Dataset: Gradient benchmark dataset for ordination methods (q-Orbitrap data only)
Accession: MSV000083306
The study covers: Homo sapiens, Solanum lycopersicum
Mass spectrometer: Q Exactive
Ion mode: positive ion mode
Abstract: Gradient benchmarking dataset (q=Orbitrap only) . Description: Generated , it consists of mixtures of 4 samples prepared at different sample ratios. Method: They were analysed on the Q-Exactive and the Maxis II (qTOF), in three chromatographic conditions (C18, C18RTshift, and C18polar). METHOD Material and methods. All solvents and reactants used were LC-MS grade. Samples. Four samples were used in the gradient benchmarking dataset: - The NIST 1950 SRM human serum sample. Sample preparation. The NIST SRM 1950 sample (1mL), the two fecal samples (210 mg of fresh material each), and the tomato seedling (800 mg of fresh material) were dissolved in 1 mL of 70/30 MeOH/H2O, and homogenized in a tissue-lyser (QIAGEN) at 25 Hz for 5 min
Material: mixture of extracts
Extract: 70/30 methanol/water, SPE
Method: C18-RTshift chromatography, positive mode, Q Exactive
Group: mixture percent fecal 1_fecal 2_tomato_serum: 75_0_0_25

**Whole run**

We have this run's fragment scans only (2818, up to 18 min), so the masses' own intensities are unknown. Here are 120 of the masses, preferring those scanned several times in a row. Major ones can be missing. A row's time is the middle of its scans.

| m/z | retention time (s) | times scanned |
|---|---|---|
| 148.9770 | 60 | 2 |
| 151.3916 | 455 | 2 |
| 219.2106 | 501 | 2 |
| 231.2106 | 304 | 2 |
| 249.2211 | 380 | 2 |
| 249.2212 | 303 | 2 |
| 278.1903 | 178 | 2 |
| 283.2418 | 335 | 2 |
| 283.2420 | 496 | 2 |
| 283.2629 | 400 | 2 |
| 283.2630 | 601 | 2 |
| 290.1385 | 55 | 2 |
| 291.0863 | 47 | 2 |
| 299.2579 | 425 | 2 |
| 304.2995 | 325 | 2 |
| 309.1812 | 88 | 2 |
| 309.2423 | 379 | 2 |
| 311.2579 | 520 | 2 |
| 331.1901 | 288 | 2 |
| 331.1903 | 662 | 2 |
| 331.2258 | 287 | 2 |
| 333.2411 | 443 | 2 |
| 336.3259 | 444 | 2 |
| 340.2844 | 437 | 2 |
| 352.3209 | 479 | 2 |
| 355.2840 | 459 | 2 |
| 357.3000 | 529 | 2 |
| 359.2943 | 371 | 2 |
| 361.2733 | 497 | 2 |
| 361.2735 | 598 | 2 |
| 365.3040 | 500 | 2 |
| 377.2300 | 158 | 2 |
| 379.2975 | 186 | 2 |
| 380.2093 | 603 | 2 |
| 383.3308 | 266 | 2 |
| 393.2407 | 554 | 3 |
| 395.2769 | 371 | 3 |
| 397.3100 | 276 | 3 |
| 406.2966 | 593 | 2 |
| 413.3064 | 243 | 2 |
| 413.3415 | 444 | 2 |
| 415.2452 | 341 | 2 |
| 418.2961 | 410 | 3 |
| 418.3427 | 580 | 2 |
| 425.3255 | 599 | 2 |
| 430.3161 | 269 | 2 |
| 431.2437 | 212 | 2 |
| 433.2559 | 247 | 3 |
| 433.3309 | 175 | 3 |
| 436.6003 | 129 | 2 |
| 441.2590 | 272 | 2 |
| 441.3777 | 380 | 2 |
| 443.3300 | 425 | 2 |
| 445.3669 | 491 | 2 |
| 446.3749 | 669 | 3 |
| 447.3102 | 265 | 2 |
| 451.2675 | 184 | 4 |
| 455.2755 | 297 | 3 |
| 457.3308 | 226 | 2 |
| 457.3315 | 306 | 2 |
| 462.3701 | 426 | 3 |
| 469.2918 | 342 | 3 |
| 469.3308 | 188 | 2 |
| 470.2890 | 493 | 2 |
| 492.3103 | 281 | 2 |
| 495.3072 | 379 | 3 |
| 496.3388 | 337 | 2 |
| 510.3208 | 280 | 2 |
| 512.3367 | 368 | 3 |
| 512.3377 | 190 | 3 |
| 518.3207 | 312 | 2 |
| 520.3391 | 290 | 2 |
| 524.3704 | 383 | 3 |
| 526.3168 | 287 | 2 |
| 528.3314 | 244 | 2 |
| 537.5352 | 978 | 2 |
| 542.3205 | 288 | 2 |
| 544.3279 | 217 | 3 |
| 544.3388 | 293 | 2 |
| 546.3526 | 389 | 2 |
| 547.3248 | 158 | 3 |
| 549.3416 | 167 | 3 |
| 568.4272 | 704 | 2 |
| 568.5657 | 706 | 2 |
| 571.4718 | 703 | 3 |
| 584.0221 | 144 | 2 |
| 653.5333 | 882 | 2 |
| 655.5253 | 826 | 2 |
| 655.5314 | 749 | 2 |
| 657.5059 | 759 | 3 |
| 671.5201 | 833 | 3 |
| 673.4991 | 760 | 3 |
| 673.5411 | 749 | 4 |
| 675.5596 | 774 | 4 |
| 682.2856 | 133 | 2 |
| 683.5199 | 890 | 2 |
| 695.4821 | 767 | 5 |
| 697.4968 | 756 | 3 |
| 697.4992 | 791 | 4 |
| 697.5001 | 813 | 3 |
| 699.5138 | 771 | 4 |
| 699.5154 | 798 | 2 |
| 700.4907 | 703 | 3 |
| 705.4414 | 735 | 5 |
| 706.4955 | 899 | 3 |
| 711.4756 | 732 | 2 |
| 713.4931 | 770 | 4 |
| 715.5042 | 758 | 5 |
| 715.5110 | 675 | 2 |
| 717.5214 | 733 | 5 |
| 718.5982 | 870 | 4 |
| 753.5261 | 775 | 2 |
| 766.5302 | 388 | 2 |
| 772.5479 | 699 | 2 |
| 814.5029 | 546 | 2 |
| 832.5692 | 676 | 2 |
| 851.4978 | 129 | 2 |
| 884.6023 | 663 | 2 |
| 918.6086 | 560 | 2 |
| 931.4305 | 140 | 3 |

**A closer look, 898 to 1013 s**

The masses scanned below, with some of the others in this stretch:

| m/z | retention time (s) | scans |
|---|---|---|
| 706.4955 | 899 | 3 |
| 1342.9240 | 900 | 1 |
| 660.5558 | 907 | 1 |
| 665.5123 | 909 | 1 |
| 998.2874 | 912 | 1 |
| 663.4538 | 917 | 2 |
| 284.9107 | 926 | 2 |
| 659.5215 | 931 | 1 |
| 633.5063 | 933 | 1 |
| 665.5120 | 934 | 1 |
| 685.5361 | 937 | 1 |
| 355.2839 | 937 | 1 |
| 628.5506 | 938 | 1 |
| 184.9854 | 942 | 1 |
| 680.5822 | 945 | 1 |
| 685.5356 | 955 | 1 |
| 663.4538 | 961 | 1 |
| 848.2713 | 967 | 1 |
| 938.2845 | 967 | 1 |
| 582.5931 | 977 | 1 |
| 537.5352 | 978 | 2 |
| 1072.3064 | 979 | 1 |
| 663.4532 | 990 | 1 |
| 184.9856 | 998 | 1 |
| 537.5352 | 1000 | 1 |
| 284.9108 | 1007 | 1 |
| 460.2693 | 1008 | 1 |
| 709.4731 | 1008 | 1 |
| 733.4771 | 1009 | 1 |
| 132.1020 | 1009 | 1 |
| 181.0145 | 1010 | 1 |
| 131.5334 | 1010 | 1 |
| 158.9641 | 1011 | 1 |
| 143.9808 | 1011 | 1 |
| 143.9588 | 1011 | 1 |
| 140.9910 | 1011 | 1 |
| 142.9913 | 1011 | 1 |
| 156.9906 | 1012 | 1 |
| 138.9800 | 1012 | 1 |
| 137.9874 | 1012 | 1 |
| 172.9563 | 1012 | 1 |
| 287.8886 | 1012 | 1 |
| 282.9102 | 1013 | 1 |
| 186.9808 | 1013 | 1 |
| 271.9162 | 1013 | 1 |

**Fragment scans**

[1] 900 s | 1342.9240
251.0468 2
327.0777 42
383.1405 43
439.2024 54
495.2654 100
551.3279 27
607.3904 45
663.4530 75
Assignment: Ion C84H130NO8P2+, likely [2M+NH4]+ of C42H63O4P; structure open. This ion alone may not settle the call.
Peak assignments: 495.2654 C30H40O4P+; 439.2024 C26H32O4P+; 383.1405 C22H24O4P+; 327.0777 C18H16O4P+

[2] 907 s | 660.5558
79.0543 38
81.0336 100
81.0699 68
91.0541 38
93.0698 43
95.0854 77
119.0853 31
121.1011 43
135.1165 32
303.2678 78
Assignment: Ion C41H74NO5+, likely [M+NH4]+ of C41H70O5; structure open.
Peak assignments: 303.2678 C21H35O+; 119.0853 C9H11+; 95.0854 C7H11+; 93.0698 C7H9+; 91.0541 C7H7+; 81.0699 C6H9+; 81.0336 C5H5O+; 79.0543 C6H7+

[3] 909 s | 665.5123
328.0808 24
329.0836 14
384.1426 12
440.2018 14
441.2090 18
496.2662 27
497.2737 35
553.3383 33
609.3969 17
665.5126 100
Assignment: Elutes with scan 2, and the two masses fit one molecule, C41H70O5, as [M+NH4]+ there and [M+Na]+ here. The ion is then C41H70NaO5+.

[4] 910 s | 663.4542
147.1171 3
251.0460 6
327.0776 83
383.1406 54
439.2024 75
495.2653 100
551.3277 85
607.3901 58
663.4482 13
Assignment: Losses from the precursor: C4H8 to 607.3901. Candidate ion formulas, none certain: C42H64O4P+, score 0.38.

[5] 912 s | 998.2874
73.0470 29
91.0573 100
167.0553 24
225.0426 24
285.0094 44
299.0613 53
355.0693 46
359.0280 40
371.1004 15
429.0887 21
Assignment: Likely siloxane background ion.

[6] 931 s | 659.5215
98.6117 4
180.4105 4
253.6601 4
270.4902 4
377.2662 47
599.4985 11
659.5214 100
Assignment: Tentative composition C39H72NaO6+. A better scan would help confirm this.
Peak assignments: 659.5214 precursor; 599.4985 C37H68NaO4+ (C2H4O2 lost); 377.2662 C21H38NaO4+

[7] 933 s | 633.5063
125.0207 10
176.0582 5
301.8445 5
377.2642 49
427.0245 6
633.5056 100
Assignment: Tentative composition C37H70NaO6+.

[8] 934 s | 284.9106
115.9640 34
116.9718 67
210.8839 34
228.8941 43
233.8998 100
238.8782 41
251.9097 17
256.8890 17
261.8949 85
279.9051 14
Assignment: Likely inorganic or metal-containing ion.

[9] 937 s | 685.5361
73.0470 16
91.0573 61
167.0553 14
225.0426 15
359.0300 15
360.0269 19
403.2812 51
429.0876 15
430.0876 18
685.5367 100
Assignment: Tentative composition C41H74NaO6+. A better scan would help confirm this.

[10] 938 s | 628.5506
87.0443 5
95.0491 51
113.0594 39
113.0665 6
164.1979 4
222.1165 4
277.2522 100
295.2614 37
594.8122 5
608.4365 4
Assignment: Ion C37H74NO6+, likely [M+NH4]+ of C37H70O6; structure open.
Peak assignments: 277.2522 C19H33O+; 113.0594 C6H9O2+; 95.0491 C6H7O+; 87.0443 C4H7O2+

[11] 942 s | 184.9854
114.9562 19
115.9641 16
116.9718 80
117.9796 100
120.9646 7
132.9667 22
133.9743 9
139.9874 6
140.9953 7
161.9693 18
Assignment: Likely inorganic or metal-containing ion.

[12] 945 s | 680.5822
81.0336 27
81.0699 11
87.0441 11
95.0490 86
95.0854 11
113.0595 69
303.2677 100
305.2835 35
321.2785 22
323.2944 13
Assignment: Tentative composition C41H78NO6+. This ion alone may not settle the call.
Peak assignments: 323.2944 C21H39O2+; 321.2785 C21H37O2+; 305.2835 C21H37O+; 303.2677 C21H35O+; 113.0595 C6H9O2+; 95.0854 C7H11+; 95.0490 C6H7O+; 87.0441 C4H7O2+; 81.0699 C6H9+; 81.0336 C5H5O+

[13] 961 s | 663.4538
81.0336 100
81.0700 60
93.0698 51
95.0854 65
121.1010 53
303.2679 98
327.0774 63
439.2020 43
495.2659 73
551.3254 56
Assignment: Tentatively Tris(2,4-di-tert-butylphenyl)phosphate, CC(C)(C)c1ccc(OP(=O)(Oc2ccc(C(C)(C)C)cc2C(C)(C)C)Oc2ccc(C(C)(C)C)cc2C(C)(C)C)c(C(C)(C)C)c1 or a related isomer (C42H63O4P, [M+H]+). A better scan would help confirm this.
Peak assignments: 495.2659 C30H40O4P+; 439.2020 C26H32O4P+; 327.0774 C18H16O4P+; 303.2679 C21H35O+; 95.0854 C7H11+; 93.0698 C7H9+; 81.0700 C6H9+; 81.0336 C5H5O+
Ranked candidates for C42H63O4P [M+H]+: Tris(2,4-di-tert-butylphenyl)phosphate, CC(C)(C)c1ccc(OP(=O)(Oc2ccc(C(C)(C)C)cc2C(C)(C)C)Oc2ccc(C(C)(C)C)cc2C(C)(C)C)c(C(C)(C)C)c1, p=0.45; tris(3,5-ditert-butylphenyl) phosphate, CC(C)(C)c1cc(OP(=O)(Oc2cc(C(C)(C)C)cc(C(C)(C)C)c2)Oc2cc(C(C)(C)C)cc(C(C)(C)C)c2)cc(C(C)(C)C)c1, p=0.04; tris[2-(2,4,4-trimethylpentan-2-yl)phenyl] phosphate, CC(C)(C)CC(C)(C)c1ccccc1OP(=O)(Oc1ccccc1C(C)(C)CC(C)(C)C)Oc1ccccc1C(C)(C)CC(C)(C)C, p=0.03; something else, p=0.48

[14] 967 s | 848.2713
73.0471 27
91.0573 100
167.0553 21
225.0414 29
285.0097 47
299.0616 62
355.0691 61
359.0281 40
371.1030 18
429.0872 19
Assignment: Likely siloxane background ion.

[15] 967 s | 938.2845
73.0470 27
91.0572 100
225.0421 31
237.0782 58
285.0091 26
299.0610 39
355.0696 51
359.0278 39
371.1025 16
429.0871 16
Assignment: Likely siloxane background ion.

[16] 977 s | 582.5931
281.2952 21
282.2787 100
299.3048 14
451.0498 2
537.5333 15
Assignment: Tentatively N-[2-(hexadecanoylamino)ethyl]octadecanamide, CCCCCCCCCCCCCCCCCC(=O)NCCNC(=O)CCCCCCCCCCCCCCC or a related isomer (C36H72N2O2, [M+NH4]+).
Peak assignments: 537.5333 C34H69N2O2+ (C2H7N lost); 299.3048 C18H39N2O+; 282.2787 C18H36NO+; 281.2952 C18H37N2+
Ranked candidates for C36H72N2O2 [M+NH4]+: N-[2-(hexadecanoylamino)ethyl]octadecanamide, CCCCCCCCCCCCCCCCCC(=O)NCCNC(=O)CCCCCCCCCCCCCCC, p=0.38; something else, p=0.62

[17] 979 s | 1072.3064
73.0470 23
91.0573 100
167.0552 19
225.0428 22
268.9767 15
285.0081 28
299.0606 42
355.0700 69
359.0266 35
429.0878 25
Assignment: Likely siloxane background ion.

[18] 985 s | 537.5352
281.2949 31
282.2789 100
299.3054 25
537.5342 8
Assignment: [M+H]+ of C34H68N2O2; probably N-[2-(hexadecanoylamino)ethyl]hexadecanamide, CCCCCCCCCCCCCCCC(=O)NCCNC(=O)CCCCCCCCCCCCCCC or a near isomer.
Peak assignments: 537.5342 precursor; 299.3054 C18H39N2O+; 282.2789 C18H36NO+; 281.2949 C18H37N2+

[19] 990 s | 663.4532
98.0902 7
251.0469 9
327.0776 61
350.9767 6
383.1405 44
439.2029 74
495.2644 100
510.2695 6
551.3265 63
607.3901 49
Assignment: Losses from the precursor: C4H8 to 607.3901. Candidate ion formulas, none certain: C42H64O4P+, score 0.64. The first would be C42H63O4P as [M+H]+. Assuming C42H64O4P+: assigned ions: 607.3901 C38H56O4P+, 551.3265 C34H48O4P+, 495.2644 C30H40O4P+, 439.2029 C26H32O4P+, 383.1405 C22H24O4P+, 327.0776 C18H16O4P+, 251.0469 C12H12O4P+.

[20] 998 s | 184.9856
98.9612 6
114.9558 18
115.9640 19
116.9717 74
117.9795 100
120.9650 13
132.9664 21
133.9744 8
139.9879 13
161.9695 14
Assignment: Likely inorganic or metal-containing ion.

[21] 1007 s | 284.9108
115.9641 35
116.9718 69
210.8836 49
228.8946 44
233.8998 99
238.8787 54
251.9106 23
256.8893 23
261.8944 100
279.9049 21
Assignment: Likely inorganic or metal-containing ion.

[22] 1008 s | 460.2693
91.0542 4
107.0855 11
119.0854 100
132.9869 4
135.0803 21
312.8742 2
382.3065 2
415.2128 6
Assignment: Candidate ion formulas, none certain: C26H38NO6+, score 0.67. Assuming C26H38NO6+: assigned product ions: 135.0803 C9H11O+, 119.0854 C9H11+, 107.0855 C8H11+. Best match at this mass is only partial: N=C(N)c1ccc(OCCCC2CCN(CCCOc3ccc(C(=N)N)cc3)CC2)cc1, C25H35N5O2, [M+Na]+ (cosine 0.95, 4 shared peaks).

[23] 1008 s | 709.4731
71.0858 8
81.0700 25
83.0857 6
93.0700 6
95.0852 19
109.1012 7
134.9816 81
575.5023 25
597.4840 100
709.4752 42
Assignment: Low-mass fragments fit 109.1012 C8H13+, 95.0852 C7H11+, 93.0700 C7H9+, 83.0857 C6H11+, 81.0700 C6H9+, 71.0858 C5H11+.

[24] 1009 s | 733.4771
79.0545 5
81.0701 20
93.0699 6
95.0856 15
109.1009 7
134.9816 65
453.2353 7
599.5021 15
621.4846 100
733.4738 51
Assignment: Tentatively CCCCCC=CCC=CCCCCCCCC(=O)OCC(COP(=O)(O)OC)OC(=O)CCCCCCCC=CCC=CCCCCC or a related isomer (C40H71O8P, [M+Na]+).
Peak assignments: 733.4738 precursor; 134.9816 CH5NaO4P+; 109.1009 C8H13+; 95.0856 C7H11+; 93.0699 C7H9+; 81.0701 C6H9+; 79.0545 C6H7+

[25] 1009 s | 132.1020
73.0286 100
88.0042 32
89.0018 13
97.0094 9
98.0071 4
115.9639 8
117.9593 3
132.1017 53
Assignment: Tentatively 2-formyloxyethyl(trimethyl)azanium, C[N+](C)(C)CCOC=O (C6H14NO2, [M]+). Class: Organonitrogen compounds.
Peak assignments: 132.1017 precursor; 73.0286 C3H5O2+ (C3H9N lost)
Ranked candidates for C6H14NO2 [M]+: 2-formyloxyethyl(trimethyl)azanium, C[N+](C)(C)CCOC=O, p=0.54; something else, p=0.46

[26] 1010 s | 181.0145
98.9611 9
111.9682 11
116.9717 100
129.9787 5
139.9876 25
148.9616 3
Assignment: Likely inorganic or metal-containing ion.

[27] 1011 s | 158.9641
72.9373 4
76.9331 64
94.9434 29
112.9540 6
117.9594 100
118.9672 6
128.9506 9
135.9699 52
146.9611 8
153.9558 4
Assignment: Likely salt cluster ion.

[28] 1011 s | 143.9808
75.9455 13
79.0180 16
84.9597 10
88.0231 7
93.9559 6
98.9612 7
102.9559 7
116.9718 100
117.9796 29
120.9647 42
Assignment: Likely inorganic or metal-containing ion.

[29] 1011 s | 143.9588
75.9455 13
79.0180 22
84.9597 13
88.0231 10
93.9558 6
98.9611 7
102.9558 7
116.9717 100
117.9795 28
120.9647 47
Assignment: Likely inorganic or metal-containing ion.

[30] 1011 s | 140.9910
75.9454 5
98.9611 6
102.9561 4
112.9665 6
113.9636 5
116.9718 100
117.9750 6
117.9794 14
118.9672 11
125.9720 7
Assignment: Likely inorganic or metal-containing ion.

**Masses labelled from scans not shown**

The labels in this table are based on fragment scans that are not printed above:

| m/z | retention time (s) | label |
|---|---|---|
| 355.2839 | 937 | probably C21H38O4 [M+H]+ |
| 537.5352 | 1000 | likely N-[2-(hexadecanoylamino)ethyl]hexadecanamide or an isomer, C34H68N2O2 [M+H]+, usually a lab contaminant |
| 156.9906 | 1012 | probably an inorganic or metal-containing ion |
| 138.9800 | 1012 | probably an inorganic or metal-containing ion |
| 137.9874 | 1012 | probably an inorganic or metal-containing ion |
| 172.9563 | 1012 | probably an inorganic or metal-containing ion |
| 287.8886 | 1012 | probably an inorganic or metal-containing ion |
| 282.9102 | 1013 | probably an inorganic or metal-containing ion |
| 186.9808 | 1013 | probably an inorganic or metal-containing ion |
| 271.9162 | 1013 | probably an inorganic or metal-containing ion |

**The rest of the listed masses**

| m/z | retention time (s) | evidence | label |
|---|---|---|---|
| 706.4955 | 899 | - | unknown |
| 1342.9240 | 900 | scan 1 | probably C42H63O4P [2M+NH4]+ |
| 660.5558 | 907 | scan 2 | probably C41H70O5 [M+NH4]+ |
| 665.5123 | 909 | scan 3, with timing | probably [M+Na]+ of the molecule that gives 660.5558 (C41H70O5) |
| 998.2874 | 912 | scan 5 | probably a siloxane background ion |
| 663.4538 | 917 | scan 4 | unknown |
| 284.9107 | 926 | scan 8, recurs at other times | probably an inorganic or metal-containing ion (perhaps background, or a peak's tail) |
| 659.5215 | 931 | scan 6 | tentatively C39H72NaO6+ |
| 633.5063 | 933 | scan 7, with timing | probably [M+Na]+ of the molecule that gives 628.5506 (C37H70O6) |
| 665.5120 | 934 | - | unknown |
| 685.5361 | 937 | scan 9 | tentatively C41H74NaO6+ |
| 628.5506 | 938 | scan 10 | probably C37H70O6 [M+NH4]+ |
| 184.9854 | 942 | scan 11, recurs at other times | probably an inorganic or metal-containing ion (perhaps background, or a peak's tail) |
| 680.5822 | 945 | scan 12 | tentatively C41H78NO6+ |
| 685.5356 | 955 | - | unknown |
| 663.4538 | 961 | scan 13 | tentatively Tris(2,4-di-tert-butylphenyl)phosphate or an isomer, C42H63O4P [M+H]+, usually a lab contaminant |
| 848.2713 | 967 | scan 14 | probably a siloxane background ion |
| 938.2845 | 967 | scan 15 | probably a siloxane background ion |
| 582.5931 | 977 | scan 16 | tentatively N-[2-(hexadecanoylamino)ethyl]octadecanamide or an isomer, C36H72N2O2 [M+NH4]+, usually a lab contaminant |
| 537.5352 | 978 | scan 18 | likely N-[2-(hexadecanoylamino)ethyl]hexadecanamide or an isomer, C34H68N2O2 [M+H]+, usually a lab contaminant |
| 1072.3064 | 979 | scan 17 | probably a siloxane background ion |
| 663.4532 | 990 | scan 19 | unknown |
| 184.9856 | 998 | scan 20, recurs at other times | probably an inorganic or metal-containing ion (perhaps background, or a peak's tail) |
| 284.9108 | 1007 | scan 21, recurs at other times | probably an inorganic or metal-containing ion (perhaps background, or a peak's tail) |
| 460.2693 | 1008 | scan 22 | unknown |
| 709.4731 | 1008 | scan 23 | unknown |
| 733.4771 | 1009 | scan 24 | tentatively CCCCCC=CCC=CCCCCCCCC(=O)OCC(COP(=O)(O)OC)OC(=O)CCCCCCCC=CCC=CCCCCC or an isomer, C40H71O8P [M+Na]+ |
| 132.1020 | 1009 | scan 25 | tentatively 2-formyloxyethyl(trimethyl)azanium, C6H14NO2 [M]+ |
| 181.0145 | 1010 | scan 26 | probably an inorganic or metal-containing ion |
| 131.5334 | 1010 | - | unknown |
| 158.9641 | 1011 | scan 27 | probably a salt cluster ion |
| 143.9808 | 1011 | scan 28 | probably an inorganic or metal-containing ion |
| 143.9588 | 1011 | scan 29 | probably an inorganic or metal-containing ion |
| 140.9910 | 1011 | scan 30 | probably an inorganic or metal-containing ion |
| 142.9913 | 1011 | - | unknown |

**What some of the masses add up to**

- At 907 s, 2 masses probably come from one molecule, C41H70O5: 660.5558 [M+NH4]+ and 665.5123 [M+Na]+.
- At 938 s, 2 masses probably come from one molecule, C37H70O6: 628.5506 [M+NH4]+ and 633.5063 [M+Na]+.